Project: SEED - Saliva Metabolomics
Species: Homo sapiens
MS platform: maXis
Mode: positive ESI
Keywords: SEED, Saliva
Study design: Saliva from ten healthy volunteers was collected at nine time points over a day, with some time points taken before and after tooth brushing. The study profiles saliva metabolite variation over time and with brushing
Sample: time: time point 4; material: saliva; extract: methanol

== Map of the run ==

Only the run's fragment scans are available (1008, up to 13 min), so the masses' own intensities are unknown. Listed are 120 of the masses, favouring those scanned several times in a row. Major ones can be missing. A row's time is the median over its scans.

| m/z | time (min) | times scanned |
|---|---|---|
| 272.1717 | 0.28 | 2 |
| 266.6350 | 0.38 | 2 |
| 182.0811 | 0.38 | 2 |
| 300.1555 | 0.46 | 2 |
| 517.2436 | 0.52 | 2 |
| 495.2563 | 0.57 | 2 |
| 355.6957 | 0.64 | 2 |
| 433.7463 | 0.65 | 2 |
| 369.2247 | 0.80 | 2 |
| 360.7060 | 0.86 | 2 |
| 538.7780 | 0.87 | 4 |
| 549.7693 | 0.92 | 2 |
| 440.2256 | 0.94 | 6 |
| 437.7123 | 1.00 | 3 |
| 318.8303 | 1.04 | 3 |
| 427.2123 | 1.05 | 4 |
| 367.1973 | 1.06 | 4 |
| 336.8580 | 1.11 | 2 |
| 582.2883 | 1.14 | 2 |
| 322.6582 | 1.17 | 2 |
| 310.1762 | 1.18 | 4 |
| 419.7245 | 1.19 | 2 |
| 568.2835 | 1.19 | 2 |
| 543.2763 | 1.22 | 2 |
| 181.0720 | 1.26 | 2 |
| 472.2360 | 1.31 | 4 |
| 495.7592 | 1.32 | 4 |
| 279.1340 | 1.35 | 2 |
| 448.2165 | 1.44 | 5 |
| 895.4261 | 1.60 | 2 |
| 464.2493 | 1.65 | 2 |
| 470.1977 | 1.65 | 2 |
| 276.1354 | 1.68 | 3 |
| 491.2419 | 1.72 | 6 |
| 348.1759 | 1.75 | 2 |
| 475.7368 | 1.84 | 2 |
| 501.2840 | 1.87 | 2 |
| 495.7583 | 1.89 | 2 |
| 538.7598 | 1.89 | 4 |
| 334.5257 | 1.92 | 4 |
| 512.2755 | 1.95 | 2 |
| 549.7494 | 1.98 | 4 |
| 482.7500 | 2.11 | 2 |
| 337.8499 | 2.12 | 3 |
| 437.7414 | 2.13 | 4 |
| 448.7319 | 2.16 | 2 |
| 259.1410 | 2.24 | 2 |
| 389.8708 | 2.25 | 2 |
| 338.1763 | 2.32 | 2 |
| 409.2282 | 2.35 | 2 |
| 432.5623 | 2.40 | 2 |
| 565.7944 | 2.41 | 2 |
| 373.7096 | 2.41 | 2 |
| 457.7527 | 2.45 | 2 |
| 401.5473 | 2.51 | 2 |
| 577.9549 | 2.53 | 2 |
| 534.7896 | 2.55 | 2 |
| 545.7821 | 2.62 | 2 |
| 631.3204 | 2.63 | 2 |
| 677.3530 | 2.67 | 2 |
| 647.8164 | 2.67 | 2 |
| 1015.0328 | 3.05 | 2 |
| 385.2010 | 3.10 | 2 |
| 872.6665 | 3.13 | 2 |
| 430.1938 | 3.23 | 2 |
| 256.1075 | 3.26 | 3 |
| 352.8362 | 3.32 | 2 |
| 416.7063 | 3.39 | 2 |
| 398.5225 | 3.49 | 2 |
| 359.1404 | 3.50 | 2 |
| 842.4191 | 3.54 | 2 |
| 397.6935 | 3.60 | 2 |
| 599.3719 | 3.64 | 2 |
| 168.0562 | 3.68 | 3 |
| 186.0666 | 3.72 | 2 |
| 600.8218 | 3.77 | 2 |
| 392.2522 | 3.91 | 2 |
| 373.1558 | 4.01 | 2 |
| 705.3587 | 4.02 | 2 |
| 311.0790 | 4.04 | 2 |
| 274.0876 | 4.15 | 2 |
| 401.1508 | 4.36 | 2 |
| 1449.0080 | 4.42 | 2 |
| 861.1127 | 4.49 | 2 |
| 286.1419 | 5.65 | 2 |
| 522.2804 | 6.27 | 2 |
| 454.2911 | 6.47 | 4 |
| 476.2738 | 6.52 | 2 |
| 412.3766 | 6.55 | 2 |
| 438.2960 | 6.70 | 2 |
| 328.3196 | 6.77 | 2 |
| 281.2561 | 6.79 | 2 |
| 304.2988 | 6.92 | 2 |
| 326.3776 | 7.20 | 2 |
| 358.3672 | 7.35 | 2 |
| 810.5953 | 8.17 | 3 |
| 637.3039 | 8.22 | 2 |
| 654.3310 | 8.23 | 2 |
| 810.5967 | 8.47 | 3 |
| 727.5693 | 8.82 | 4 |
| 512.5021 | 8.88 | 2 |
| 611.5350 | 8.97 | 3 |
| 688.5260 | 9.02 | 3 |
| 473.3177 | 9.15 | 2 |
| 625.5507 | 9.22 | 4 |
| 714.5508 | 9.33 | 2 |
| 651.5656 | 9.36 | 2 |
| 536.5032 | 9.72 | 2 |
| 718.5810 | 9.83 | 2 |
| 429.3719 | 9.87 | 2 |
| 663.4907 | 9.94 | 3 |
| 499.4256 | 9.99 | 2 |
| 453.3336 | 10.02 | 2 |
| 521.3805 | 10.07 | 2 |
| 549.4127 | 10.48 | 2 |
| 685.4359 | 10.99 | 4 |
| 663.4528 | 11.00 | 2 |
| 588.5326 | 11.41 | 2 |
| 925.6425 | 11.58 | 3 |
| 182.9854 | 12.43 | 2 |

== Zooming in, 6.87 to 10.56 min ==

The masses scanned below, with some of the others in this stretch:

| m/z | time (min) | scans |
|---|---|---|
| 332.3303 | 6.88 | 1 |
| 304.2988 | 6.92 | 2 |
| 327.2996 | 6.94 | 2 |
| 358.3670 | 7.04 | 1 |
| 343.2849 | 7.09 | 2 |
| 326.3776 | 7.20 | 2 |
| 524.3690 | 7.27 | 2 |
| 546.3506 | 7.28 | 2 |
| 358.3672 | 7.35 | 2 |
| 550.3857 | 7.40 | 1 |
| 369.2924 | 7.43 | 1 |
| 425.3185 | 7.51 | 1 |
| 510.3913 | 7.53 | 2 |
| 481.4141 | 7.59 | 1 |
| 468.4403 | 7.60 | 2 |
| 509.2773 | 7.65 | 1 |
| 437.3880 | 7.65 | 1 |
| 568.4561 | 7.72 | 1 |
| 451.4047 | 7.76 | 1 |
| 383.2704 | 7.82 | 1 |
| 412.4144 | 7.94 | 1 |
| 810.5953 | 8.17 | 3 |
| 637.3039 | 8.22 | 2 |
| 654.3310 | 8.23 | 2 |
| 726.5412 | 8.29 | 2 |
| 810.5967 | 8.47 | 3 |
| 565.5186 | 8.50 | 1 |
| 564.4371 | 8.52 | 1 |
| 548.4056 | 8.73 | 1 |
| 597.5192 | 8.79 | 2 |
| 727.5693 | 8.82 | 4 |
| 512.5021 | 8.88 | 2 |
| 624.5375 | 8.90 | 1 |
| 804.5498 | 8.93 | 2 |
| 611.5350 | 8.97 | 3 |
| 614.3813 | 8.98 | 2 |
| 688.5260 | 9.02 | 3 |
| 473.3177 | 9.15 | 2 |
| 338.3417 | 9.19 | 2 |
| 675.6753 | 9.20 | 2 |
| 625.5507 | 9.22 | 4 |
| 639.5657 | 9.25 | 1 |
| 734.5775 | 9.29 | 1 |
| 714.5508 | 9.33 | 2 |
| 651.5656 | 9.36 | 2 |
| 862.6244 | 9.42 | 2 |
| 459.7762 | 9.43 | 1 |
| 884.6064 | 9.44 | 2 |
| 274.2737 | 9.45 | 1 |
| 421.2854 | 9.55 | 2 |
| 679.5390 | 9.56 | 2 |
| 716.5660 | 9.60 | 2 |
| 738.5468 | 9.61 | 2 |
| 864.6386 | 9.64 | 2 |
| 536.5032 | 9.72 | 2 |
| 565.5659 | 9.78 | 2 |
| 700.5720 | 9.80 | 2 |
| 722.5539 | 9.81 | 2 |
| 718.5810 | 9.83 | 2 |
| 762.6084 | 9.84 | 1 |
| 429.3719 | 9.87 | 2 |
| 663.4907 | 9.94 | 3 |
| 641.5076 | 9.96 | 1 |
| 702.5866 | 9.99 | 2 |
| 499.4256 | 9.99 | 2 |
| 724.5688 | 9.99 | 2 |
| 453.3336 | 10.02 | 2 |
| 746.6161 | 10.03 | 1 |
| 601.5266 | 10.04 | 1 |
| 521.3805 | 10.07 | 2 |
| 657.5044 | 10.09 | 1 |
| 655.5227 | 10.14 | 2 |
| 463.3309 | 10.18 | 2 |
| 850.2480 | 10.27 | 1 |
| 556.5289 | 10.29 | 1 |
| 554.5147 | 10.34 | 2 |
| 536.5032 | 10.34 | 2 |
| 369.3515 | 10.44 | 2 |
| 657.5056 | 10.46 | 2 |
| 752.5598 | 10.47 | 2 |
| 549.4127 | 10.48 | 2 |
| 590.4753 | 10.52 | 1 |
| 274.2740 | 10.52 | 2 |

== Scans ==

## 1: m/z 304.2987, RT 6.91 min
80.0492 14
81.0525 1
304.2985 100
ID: Cetylpyridinium, CCCCCCCCCCCCCCCC[n+]1ccccc1 or a close isomer (C21H38N, [M]+). Estimated probability 0.91. Likely class: Pyridines and derivatives.
Annotated peaks: m/z 80.0492 C5H6N+ | m/z 304.2985 C21H38N+ precursor

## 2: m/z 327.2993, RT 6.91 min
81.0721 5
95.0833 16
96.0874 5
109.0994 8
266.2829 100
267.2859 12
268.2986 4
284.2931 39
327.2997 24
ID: Composition C19H39N2O2+; not identified further. Estimated probability 0.99.
Annotated peaks: m/z 266.2829 C18H36N+ loss of CH3NO2 | m/z 268.2986 C18H38N+ loss of CHNO2 | m/z 284.2931 C18H38NO+ loss of HNCO | m/z 327.2997 C19H39N2O2+ precursor

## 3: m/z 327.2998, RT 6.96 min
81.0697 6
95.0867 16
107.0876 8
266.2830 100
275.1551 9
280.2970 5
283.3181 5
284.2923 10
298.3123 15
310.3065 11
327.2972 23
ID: Tentative composition C19H39N2O2+. Estimated probability 0.83.
Ranked candidates for C19H38N2O2 [M+H]+: N-carbamoyloctadecanamide, CCCCCCCCCCCCCCCCCC(=O)NC(N)=O, p=0.10 | 6-oxooctadecylurea, CCCCCCCCCCCCC(=O)CCCCCNC(N)=O, p=0.03 | other, p=0.87
Annotated peaks: m/z 81.0697 C6H9+ | m/z 266.2830 C18H36N+ loss of CH3NO2 | m/z 284.2923 C18H38NO+ loss of HNCO | m/z 327.2972 C19H39N2O2+ precursor

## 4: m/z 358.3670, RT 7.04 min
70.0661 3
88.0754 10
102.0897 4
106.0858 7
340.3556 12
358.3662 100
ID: Composition C22H48NO2+; not identified further. Estimated probability 1.00.
Annotated peaks: m/z 340.3556 C22H46NO+ loss of H2O | m/z 358.3662 C22H48NO2+ precursor

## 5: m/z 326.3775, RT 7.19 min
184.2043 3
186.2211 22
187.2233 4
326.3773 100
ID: Didecyl-dimethylammonium, CCCCCCCCCC[N+](C)(C)CCCCCCCCCC or a close isomer (C22H48N, [M]+). Estimated probability 0.96. Likely class: Organonitrogen compounds.
Annotated peaks: m/z 184.2043 C12H26N+ | m/z 186.2211 C12H28N+ | m/z 326.3773 C22H48N+ precursor

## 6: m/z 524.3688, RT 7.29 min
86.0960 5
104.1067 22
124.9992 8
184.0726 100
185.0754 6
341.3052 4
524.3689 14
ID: Lipid: LPC 18:0 (C26H54NO7P, [M+H]+). Branching and the place of the chain on the backbone are not determined.
Annotated peaks: m/z 86.0960 C5H12N+ | m/z 104.1067 C5H14NO+ | m/z 124.9992 C2H6O4P+ | m/z 184.0726 C5H15NO4P+ | m/z 341.3052 C21H41O3+ | m/z 524.3689 C26H55NO7P+ precursor

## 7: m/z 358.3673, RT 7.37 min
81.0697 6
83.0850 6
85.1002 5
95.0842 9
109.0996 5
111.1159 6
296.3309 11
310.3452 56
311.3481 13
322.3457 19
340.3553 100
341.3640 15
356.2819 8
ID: Likely formula C22H47NO2 ([M+H]+, ion C22H48NO2+). Estimated probability 0.98.
Annotated peaks: m/z 81.0697 C6H9+ | m/z 83.0850 C6H11+ | m/z 85.1002 C6H13+ | m/z 95.0842 C7H11+ | m/z 109.0996 C8H13+ | m/z 111.1159 C8H15+ | m/z 296.3309 C20H42N+ loss of C2H6O2 | m/z 310.3452 C21H44N+ loss of CH4O2 | m/z 322.3457 C22H44N+ loss of 2 H2O | m/z 340.3553 C22H46NO+ loss of H2O

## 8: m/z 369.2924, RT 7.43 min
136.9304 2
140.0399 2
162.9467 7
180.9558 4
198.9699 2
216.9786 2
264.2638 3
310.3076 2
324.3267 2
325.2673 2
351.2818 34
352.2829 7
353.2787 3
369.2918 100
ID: Candidate ion formulas, none certain: C21H41N2OS+ 0.09. Mass differences fit H2O to 351.2818.

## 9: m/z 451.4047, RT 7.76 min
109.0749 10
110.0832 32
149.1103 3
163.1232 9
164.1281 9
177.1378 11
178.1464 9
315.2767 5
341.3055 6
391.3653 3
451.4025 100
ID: Candidate ion formulas, none certain: C31H51N2+ 0.39. Low-mass fragments fit 164.1281 C7H18NO3+.

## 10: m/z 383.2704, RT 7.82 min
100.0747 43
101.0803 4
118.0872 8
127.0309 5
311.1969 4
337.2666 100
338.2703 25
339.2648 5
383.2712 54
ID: Mass differences fit CH2O2 to 337.2666. Low-mass fragments fit 118.0872 C5H12NO2+.

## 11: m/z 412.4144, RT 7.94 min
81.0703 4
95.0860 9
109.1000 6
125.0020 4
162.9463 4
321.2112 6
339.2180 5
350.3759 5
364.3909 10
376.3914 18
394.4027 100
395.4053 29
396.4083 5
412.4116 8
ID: Likely formula C26H53NO2 ([M+H]+, ion C26H54NO2+). Estimated probability 0.84.
Annotated peaks: m/z 81.0703 C6H9+ | m/z 95.0860 C7H11+ | m/z 109.1000 C8H13+ | m/z 350.3759 C24H48N+ loss of C2H6O2 | m/z 364.3909 C25H50N+ loss of CH4O2 | m/z 376.3914 C26H50N+ loss of 2 H2O | m/z 394.4027 C26H52NO+ loss of H2O | m/z 412.4116 C26H54NO2+ precursor

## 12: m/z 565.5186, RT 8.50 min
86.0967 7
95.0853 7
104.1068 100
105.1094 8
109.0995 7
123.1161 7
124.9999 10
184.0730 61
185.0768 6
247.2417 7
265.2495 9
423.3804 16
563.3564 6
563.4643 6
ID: Low-mass fragments fit 123.1161 C9H15+, 104.1068 C5H14NO+, 95.0853 C7H11+, 86.0967 C5H12N+. Often a marker: 104.1068 (choline); isomers are possible.

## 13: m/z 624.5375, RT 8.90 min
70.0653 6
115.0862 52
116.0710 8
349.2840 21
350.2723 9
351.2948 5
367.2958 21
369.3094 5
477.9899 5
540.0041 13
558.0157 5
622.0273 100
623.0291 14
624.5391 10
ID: Low-mass fragments fit 116.0710 C5H10NO2+, 115.0862 C5H11N2O+, 70.0653 C4H8N+.

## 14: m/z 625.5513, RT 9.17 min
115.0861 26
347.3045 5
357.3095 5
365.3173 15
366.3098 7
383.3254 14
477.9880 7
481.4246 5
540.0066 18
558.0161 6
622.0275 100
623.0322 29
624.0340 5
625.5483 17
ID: Composition C37H73N2O5+; not identified further. Much of the strong signal is not assigned to this ion.

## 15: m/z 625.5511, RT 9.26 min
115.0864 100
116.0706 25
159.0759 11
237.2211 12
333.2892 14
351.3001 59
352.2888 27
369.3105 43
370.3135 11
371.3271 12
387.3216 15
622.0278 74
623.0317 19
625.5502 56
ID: Tentatively CCCCCCCCCCCCCCCC(=O)OC(CCCCCCCCCCCCC)CC(=O)NC(CCCN)C(=O)O or a related isomer (C37H72N2O5, [M+H]+). Estimated probability 0.52. Likely class: Carboxylic acids and derivatives.
Ranked candidates for C37H72N2O5 [M+H]+: CCCCCCCCCCCCCCCC(=O)OC(CCCCCCCCCCCCC)CC(=O)NC(CCCN)C(=O)O, p=0.38 | CCCCCCCCCCCCCCCC(=O)OC(CCCCCCCC)CCCCCCC(=O)NC(CCCN)C(=O)O, p=0.11 | other, p=0.51
Annotated peaks: m/z 115.0864 C5H11N2O+ | m/z 116.0706 C5H10NO2+ | m/z 159.0759 C6H11N2O3+ | m/z 237.2211 C16H29O+ | m/z 333.2892 C21H37N2O+ | m/z 351.3001 C21H39N2O2+ | m/z 369.3105 C21H41N2O3+ | m/z 371.3271 C21H43N2O3+ | m/z 387.3216 C21H43N2O4+ | m/z 625.5502 C37H73N2O5+ precursor

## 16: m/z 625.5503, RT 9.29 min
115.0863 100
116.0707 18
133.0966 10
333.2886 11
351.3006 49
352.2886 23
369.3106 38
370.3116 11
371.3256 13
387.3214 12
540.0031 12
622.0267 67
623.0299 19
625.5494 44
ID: Tentatively CCCCCCCCCCCCCCCC(=O)OC(CCCCCCCCCCCCC)CC(=O)NC(CCCN)C(=O)O or a related isomer (C37H72N2O5, [M+H]+). Estimated probability 0.52. Likely class: Carboxylic acids and derivatives.
Ranked candidates for C37H72N2O5 [M+H]+: CCCCCCCCCCCCCCCC(=O)OC(CCCCCCCCCCCCC)CC(=O)NC(CCCN)C(=O)O, p=0.38 | CCCCCCCCCCCCCCCC(=O)OC(CCCCCCCC)CCCCCCC(=O)NC(CCCN)C(=O)O, p=0.11 | other, p=0.51
Annotated peaks: m/z 115.0863 C5H11N2O+ | m/z 116.0707 C5H10NO2+ | m/z 133.0966 C5H13N2O2+ | m/z 333.2886 C21H37N2O+ | m/z 351.3006 C21H39N2O2+ | m/z 369.3106 C21H41N2O3+ | m/z 371.3256 C21H43N2O3+ | m/z 387.3214 C21H43N2O4+ | m/z 625.5494 C37H73N2O5+ precursor

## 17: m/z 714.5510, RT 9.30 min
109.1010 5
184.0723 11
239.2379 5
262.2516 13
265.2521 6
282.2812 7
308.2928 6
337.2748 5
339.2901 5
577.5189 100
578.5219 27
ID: Likely formula C40H75NO9 ([M+H]+, ion C40H76NO9+). Estimated probability 0.88. Likely class: Sphingolipids. A better scan would help confirm this.
Annotated peaks: m/z 109.1010 C8H13+ | m/z 239.2379 C16H31O+ | m/z 262.2516 C18H32N+ | m/z 265.2521 C18H33O+ | m/z 308.2928 C20H38NO+ | m/z 339.2901 C21H39O3+ | m/z 577.5189 C37H69O4+

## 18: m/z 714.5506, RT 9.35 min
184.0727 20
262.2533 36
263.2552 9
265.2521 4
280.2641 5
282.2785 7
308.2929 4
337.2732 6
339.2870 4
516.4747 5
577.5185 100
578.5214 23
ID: Likely formula C40H75NO9 ([M+H]+, ion C40H76NO9+). A better scan would help confirm this. Estimated probability 0.78.
Annotated peaks: m/z 262.2533 C18H32N+ | m/z 265.2521 C18H33O+ | m/z 280.2641 C18H34NO+ | m/z 282.2785 C18H36NO+ | m/z 308.2929 C20H38NO+ | m/z 337.2732 C21H37O3+ | m/z 339.2870 C21H39O3+ | m/z 516.4747 C34H62NO2+ | m/z 577.5185 C37H69O4+

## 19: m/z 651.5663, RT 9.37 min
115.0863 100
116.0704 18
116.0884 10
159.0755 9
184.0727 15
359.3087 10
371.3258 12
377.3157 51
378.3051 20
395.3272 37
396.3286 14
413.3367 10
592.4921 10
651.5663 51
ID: Likely formula C39H74N2O5 ([M+H]+, ion C39H75N2O5+). Estimated probability 0.98. Likely class: Carboxylic acids and derivatives.
Ranked candidates for C39H74N2O5 [M+H]+: CCCCCCCCC=CC(CCCCCCC(=O)NC(CCCN)C(=O)O)OC(=O)CCCCCCCCCCCCCCC, p=0.15 | CCCCCCCCC=CCCCCCCCC(=O)OC(CCCCCCCC)CCCCCCC(=O)NC(CCCN)C(=O)O, p=0.13 | CCCCCCCCC=CCCCCCC(CC(=O)NC(CCCN)C(=O)O)OC(=O)CCCCCCCCCCCCCCC (in silico), p=0.06 | other, p=0.66
Annotated peaks: m/z 115.0863 C5H11N2O+ | m/z 116.0704 C5H10NO2+ | m/z 159.0755 C6H11N2O3+ | m/z 371.3258 C21H43N2O3+ | m/z 377.3157 C23H41N2O2+ | m/z 395.3272 C23H43N2O3+ | m/z 413.3367 C23H45N2O4+ | m/z 592.4921 C36H66NO5+ loss of C3H9N | m/z 651.5663 C39H75N2O5+ precursor

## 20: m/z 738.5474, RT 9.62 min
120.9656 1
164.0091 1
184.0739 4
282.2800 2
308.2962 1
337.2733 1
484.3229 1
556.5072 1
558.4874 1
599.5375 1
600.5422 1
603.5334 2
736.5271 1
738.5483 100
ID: Candidate ion formulas, none certain: C42H76NO9+ 0.32; C40H77NNaO9+ 0.18. Mass differences fit C6H12O6 to 558.4874.

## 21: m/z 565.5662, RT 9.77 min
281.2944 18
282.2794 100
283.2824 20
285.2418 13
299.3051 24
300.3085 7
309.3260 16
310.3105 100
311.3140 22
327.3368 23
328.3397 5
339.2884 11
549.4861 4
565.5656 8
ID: [M+H]+ of C36H72N2O2; probably N-[2-(hexadecanoylamino)ethyl]octadecanamide, CCCCCCCCCCCCCCCCCC(=O)NCCNC(=O)CCCCCCCCCCCCCCC or a near isomer. Estimated probability 0.72.
Annotated peaks: m/z 281.2944 C18H37N2+ | m/z 282.2794 C18H36NO+ | m/z 299.3051 C18H39N2O+ | m/z 309.3260 C20H41N2+ | m/z 310.3105 C20H40NO+ | m/z 327.3368 C20H43N2O+ | m/z 565.5656 C36H73N2O2+ precursor

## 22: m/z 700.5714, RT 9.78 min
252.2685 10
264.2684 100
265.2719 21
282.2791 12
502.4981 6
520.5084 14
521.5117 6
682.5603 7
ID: Fragments are those of a hexosylceramide. Mass fits HexCer 18:1;O2/16:0, C40H77NO8, as [M+H]+.
Annotated peaks: m/z 252.2685 C17H34N+ | m/z 264.2684 C18H34N+ | m/z 282.2791 C18H36NO+ | m/z 502.4981 C34H64NO+ | m/z 520.5084 C34H66NO2+ | m/z 682.5603 C40H76NO7+ loss of H2O

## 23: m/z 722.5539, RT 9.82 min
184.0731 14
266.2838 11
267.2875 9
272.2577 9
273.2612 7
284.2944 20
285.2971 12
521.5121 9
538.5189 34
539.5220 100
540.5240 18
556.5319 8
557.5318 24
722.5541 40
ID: Appears at about the same time as scan 22, and together they fit one molecule, C40H77NO8, as [M+H]+ there and [M+Na]+ here. A weak lead: HexCer 34:1;O2, C40H77NO8, [M+Na]+. This ion alone may not settle the call. Estimated probability 0.67.
Annotated peaks: m/z 266.2838 C18H36N+ | m/z 272.2577 C16H34NO2+ | m/z 284.2944 C18H38NO+ | m/z 538.5189 C34H68NO3+ | m/z 556.5319 C34H70NO4+ | m/z 557.5318 C38H69O2+ | m/z 722.5541 C40H77NNaO8+ precursor

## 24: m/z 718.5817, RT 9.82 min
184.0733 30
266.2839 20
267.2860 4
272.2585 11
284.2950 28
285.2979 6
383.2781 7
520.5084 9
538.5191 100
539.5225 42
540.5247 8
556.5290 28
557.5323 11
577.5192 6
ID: Likely the lipid HexCer 34:0;O3 (C40H79NO9, [M+H]+). Estimated probability 0.77.
Annotated peaks: m/z 266.2839 C18H36N+ | m/z 272.2585 C16H34NO2+ | m/z 284.2950 C18H38NO+ | m/z 383.2781 C22H39O5+ | m/z 520.5084 C34H66NO2+ | m/z 538.5191 C34H68NO3+ | m/z 556.5290 C34H70NO4+ | m/z 577.5192 C37H69O4+

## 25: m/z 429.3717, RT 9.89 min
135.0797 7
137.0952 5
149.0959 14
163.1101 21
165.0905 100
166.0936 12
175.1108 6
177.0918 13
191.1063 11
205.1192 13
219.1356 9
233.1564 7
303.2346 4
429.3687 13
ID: Likely formula C29H48O2 ([M+H]+, ion C29H49O2+). Estimated probability 0.72. Likely class: Prenol lipids.
Annotated peaks: m/z 135.0797 C9H11O+ | m/z 137.0952 C9H13O+ | m/z 149.0959 C10H13O+ | m/z 163.1101 C11H15O+ | m/z 165.0905 C10H13O2+ | m/z 175.1108 C12H15O+ | m/z 177.0918 C11H13O2+ | m/z 191.1063 C12H15O2+ | m/z 219.1356 C14H19O2+ | m/z 429.3687 C29H49O2+ precursor

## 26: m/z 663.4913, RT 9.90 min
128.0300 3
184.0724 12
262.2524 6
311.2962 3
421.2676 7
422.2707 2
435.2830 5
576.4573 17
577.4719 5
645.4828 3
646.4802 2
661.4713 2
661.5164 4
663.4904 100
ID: Candidate ion formulas, none certain: C36H68N2NaO7+ 0.68. If right, neutral C36H68N2O7, [M+Na]+. Under C36H68N2NaO7+: fragment formulas: 645.4828 C36H66N2NaO6+, 435.2830 C22H40N2NaO5+, 421.2676 C21H38N2NaO5+, 262.2524 C18H32N+, 128.0300 C3H7NNaO3+. Mass differences fit H2O to 645.4828.

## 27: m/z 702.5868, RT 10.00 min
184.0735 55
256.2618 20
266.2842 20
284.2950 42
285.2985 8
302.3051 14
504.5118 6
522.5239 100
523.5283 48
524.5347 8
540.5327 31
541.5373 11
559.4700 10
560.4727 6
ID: C40H79NO8, [M+H]+: HexCer 34:0;O2 or an isomer (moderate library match). (hexosylceramide).
Annotated peaks: m/z 256.2618 C16H34NO+ | m/z 266.2842 C18H36N+ | m/z 284.2950 C18H38NO+ | m/z 302.3051 C18H40NO2+ | m/z 504.5118 C34H66NO+ | m/z 522.5239 C34H68NO2+

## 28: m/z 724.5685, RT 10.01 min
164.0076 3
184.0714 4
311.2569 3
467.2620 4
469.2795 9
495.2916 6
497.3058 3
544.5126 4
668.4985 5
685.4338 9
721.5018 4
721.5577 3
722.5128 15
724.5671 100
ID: Appears at about the same time as scan 27, and together they fit one molecule, C40H79NO8, as [M+H]+ there and [M+Na]+ here. The ion is then C40H79NNaO8+.

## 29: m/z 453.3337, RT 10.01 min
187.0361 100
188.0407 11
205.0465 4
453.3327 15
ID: Tentative composition C28H46NaO3+. Estimated probability 0.58.
Ranked candidates for C28H46O3 [M+Na]+: Cc1c(O)cc2c(c1C=O)OC(C)(CCCC(C)CCCC(C)CCCC(C)C)CC2, p=0.11 | Cc1cc(O)c(C=O)c2c1OC(C)(CCCC(C)CCCC(C)CCCC(C)C)CC2, p=0.10 | CC(=O)c1c(O)ccc2c1OC(C)(CCCC(C)CCCC(C)CCCC(C)C)CC2, p=0.06 | CC(=O)c1cc2c(cc1O)OC(C)(CCCC(C)CCCC(C)CCCC(C)C)CC2, p=0.04 | other, p=0.69
Annotated peaks: m/z 187.0361 C9H8NaO3+ | m/z 453.3327 C28H46NaO3+ precursor

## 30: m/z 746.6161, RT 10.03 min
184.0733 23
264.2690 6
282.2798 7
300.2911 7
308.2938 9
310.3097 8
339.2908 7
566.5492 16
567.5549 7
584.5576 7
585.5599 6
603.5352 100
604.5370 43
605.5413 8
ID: A weak lead: HexCer 36:0;O3, C42H83NO9, [M+H]+. Estimated probability 0.61.
Annotated peaks: m/z 264.2690 C18H34N+ | m/z 282.2798 C18H36NO+ | m/z 300.2911 C18H38NO2+ | m/z 308.2938 C20H38NO+ | m/z 310.3097 C20H40NO+ | m/z 566.5492 C36H72NO3+ | m/z 584.5576 C36H74NO4+ | m/z 585.5599 C40H73O2+ | m/z 603.5352 C39H71O4+

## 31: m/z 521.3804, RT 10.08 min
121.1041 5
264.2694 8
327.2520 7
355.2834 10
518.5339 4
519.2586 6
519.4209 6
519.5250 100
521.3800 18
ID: Composition C29H54NaO6+; not identified further. A better scan would help confirm this. Much of the strong signal is not assigned to this ion.

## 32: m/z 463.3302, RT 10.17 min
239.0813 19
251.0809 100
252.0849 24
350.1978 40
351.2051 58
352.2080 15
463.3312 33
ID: Tentatively 1,4-bis(octylamino)anthracene-9,10-dione, CCCCCCCCNc1ccc(NCCCCCCCC)c2c1C(=O)c1ccccc1C2=O or a related isomer (C30H42N2O2, [M+H]+). Estimated probability 0.52. Likely class: Anthracenes.
Ranked candidates for C30H42N2O2 [M+H]+: 1,4-bis(octylamino)anthracene-9,10-dione, CCCCCCCCNc1ccc(NCCCCCCCC)c2c1C(=O)c1ccccc1C2=O, p=0.26 | 1,4-bis(2-ethylhexylamino)anthracene-9,10-dione, CCCCC(CC)CNc1ccc(NCC(CC)CCCC)c2c1C(=O)c1ccccc1C2=O, p=0.26 | other, p=0.48
Annotated peaks: m/z 239.0813 C14H11N2O2+ | m/z 251.0809 C15H11N2O2+ | m/z 351.2051 C22H27N2O2+ | m/z 463.3312 C30H43N2O2+ precursor

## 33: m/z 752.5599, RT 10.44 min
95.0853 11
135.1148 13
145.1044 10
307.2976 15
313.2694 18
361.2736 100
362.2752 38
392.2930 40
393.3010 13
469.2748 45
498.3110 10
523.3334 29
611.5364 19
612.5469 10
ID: A weak lead: PE O-38:5, C43H78NO7P, [M+H]+. Estimated probability 0.57.
Annotated peaks: m/z 95.0853 C7H11+ | m/z 307.2976 C21H39O+ | m/z 361.2736 C23H37O3+ | m/z 611.5364 C41H71O3+ | m/z 612.5469 C37H75NO3P+

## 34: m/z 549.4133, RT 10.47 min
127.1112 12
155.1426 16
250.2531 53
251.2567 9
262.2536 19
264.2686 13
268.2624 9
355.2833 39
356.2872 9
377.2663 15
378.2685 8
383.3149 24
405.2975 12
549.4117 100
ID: Tentative composition C31H58NaO6+. A better scan would help confirm this.

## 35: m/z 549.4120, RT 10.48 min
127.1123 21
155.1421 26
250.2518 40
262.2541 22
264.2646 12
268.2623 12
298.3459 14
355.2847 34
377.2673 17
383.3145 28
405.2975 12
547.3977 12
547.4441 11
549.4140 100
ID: Tentative composition C31H58NaO6+.

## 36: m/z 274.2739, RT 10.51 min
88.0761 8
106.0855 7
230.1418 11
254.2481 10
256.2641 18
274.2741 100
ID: Tentatively Lauryldiethanolamine, CCCCCCCCCCCCN(CCO)CCO or a related isomer (C16H35NO2, [M+H]+). Estimated probability 0.58.
Annotated peaks: m/z 88.0761 C4H10NO+ | m/z 106.0855 C4H12NO2+ | m/z 256.2641 C16H34NO+ loss of H2O | m/z 274.2741 C16H36NO2+ precursor

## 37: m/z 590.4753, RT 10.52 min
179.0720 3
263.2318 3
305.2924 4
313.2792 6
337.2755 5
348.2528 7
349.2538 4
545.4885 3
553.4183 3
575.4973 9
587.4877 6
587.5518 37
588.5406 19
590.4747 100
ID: Tentative composition C34H65NNaO5+. A better scan would help confirm this.

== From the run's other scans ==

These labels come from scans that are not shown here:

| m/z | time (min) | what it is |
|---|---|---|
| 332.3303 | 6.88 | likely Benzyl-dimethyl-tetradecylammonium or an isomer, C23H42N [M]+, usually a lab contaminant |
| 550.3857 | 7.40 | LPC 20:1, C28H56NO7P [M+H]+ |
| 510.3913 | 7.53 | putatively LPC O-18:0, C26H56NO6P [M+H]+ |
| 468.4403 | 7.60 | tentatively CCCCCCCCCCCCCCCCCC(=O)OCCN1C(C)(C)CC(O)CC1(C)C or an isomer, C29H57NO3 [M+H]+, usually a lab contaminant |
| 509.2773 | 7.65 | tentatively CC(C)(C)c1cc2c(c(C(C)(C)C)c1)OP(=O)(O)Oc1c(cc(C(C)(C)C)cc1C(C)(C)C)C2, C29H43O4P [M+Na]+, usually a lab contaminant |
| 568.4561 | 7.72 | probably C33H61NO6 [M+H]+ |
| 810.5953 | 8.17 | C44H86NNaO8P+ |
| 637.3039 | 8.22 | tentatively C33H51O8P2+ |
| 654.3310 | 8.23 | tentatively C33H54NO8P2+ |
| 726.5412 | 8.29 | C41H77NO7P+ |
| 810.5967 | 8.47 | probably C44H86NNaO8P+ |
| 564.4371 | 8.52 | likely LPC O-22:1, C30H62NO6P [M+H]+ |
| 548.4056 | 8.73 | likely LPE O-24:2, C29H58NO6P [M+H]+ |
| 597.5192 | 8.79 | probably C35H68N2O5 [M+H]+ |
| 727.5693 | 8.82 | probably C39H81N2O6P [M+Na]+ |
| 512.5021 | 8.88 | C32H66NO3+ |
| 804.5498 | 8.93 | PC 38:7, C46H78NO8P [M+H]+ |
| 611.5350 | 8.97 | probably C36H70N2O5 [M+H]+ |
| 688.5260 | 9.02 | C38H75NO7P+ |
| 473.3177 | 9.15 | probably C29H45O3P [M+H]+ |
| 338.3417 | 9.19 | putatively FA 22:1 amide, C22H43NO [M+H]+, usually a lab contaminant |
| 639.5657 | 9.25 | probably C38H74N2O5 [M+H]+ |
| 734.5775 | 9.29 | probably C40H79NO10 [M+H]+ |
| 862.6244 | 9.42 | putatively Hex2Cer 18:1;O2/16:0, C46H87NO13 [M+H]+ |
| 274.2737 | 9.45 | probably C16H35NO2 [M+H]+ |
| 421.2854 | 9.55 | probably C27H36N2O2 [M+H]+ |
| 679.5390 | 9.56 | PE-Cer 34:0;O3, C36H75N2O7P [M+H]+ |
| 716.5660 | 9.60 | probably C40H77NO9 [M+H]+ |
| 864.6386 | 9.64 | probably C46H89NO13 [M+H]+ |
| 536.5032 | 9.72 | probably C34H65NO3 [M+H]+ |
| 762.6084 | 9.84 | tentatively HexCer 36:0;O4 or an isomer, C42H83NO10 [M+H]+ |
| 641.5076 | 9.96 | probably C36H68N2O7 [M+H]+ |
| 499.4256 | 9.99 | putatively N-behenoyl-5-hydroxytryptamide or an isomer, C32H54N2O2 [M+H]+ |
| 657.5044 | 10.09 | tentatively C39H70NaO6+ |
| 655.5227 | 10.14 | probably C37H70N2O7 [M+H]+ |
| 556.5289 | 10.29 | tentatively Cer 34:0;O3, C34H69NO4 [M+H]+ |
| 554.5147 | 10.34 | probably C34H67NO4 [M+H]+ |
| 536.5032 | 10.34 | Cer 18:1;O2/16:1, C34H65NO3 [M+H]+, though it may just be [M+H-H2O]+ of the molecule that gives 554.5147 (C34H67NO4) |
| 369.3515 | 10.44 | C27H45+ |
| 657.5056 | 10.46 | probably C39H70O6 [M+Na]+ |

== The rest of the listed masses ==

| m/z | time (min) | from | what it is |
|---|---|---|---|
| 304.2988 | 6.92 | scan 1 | Cetylpyridinium or an isomer, C21H38N [M]+, usually a lab contaminant |
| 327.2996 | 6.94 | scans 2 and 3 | C19H39N2O2+ |
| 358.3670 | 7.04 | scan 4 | C22H48NO2+ |
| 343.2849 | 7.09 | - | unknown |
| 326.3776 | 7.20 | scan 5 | Didecyl-dimethylammonium or an isomer, C22H48N [M]+, usually a lab contaminant |
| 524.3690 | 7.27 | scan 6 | LPC 18:0, C26H54NO7P [M+H]+ |
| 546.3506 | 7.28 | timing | probably [M+Na]+ of the molecule that gives 524.3690 (LPC 18:0) |
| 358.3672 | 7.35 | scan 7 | probably C22H47NO2 [M+H]+ |
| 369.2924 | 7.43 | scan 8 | unknown |
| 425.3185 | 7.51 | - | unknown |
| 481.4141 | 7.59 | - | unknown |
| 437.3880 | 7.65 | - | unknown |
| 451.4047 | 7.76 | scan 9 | unknown |
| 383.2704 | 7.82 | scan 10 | unknown |
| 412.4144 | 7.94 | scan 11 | probably C26H53NO2 [M+H]+ |
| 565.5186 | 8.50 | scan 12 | unknown |
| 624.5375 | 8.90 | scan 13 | unknown |
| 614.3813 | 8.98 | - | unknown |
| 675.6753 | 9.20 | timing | probably [2M+H]+ of the molecule that gives 338.3417 (putatively FA 22:1 amide), usually a lab contaminant |
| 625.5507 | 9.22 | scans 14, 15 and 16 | tentatively CCCCCCCCCCCCCCCC(=O)OC(CCCCCCCCCCCCC)CC(=O)NC(CCCN)C(=O)O or an isomer, C37H72N2O5 [M+H]+ |
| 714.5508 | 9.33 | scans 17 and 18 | probably C40H75NO9 [M+H]+ |
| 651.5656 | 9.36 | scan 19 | probably C39H74N2O5 [M+H]+ |
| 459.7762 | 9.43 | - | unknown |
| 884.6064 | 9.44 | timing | probably [M+Na]+ of the molecule that gives 862.6244 (putatively Hex2Cer 18:1;O2/16:0) |
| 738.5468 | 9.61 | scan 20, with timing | probably [M+Na]+ of the molecule that gives 716.5660 (C40H77NO9) |
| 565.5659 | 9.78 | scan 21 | likely N-[2-(hexadecanoylamino)ethyl]octadecanamide or an isomer, C36H72N2O2 [M+H]+, usually a lab contaminant |
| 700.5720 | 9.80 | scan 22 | HexCer 18:1;O2/16:0, C40H77NO8 [M+H]+ |
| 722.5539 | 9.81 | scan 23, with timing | probably [M+Na]+ of the molecule that gives 700.5720 (HexCer 18:1;O2/16:0) |
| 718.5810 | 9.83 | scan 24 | likely HexCer 34:0;O3, C40H79NO9 [M+H]+ |
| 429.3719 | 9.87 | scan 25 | probably C29H48O2 [M+H]+ |
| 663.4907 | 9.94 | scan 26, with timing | probably [M+Na]+ of the molecule that gives 641.5076 (C36H68N2O7) |
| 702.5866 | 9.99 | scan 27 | tentatively HexCer 34:0;O2 or an isomer, C40H79NO8 [M+H]+ |
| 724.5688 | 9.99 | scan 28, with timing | probably [M+Na]+ of the molecule that gives 702.5866 (tentatively HexCer 34:0;O2 or an isomer) |
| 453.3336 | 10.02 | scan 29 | tentatively C28H46NaO3+ |
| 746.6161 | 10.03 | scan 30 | tentatively HexCer 36:0;O3, C42H83NO9 [M+H]+ |
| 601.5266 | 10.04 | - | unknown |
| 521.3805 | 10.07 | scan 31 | probably C29H54NaO6+ (the spectrum may be mixed) |
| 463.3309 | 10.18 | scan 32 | tentatively 1,4-bis(octylamino)anthracene-9,10-dione or an isomer, C30H42N2O2 [M+H]+, usually a lab contaminant |
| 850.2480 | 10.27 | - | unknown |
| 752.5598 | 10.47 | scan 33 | tentatively PE O-38:5, C43H78NO7P [M+H]+ |
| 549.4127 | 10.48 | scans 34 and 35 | tentatively C31H58NaO6+ |
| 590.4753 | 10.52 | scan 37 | tentatively C34H65NNaO5+ |
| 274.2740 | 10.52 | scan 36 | tentatively Lauryldiethanolamine or an isomer, C16H35NO2 [M+H]+, usually a lab contaminant |

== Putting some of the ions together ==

- At 7.27 min, 2 masses probably come from one molecule, LPC 18:0 (C26H54NO7P): 524.3690 [M+H]+ and 546.3506 [M+Na]+.
- At 9.19 min, 2 masses probably come from one molecule, putatively FA 22:1 amide (C22H43NO), usually a lab contaminant: 338.3417 [M+H]+ and 675.6753 [2M+H]+.
- At 9.42 min, 2 masses probably come from one molecule, putatively Hex2Cer 18:1;O2/16:0 (C46H87NO13): 862.6244 [M+H]+ and 884.6064 [M+Na]+.
- At 9.60 min, 2 masses probably come from one molecule, C40H77NO9: 716.5660 [M+H]+ and 738.5468 [M+Na]+.
- At 9.80 min, 2 masses probably come from one molecule, HexCer 18:1;O2/16:0 (C40H77NO8): 700.5720 [M+H]+ and 722.5539 [M+Na]+.
- At 9.96 min, 2 masses probably come from one molecule, C36H68N2O7: 641.5076 [M+H]+ and 663.4907 [M+Na]+.
- At 9.99 min, 2 masses probably come from one molecule, tentatively HexCer 34:0;O2 or an isomer (C40H79NO8): 702.5866 [M+H]+ and 724.5688 [M+Na]+.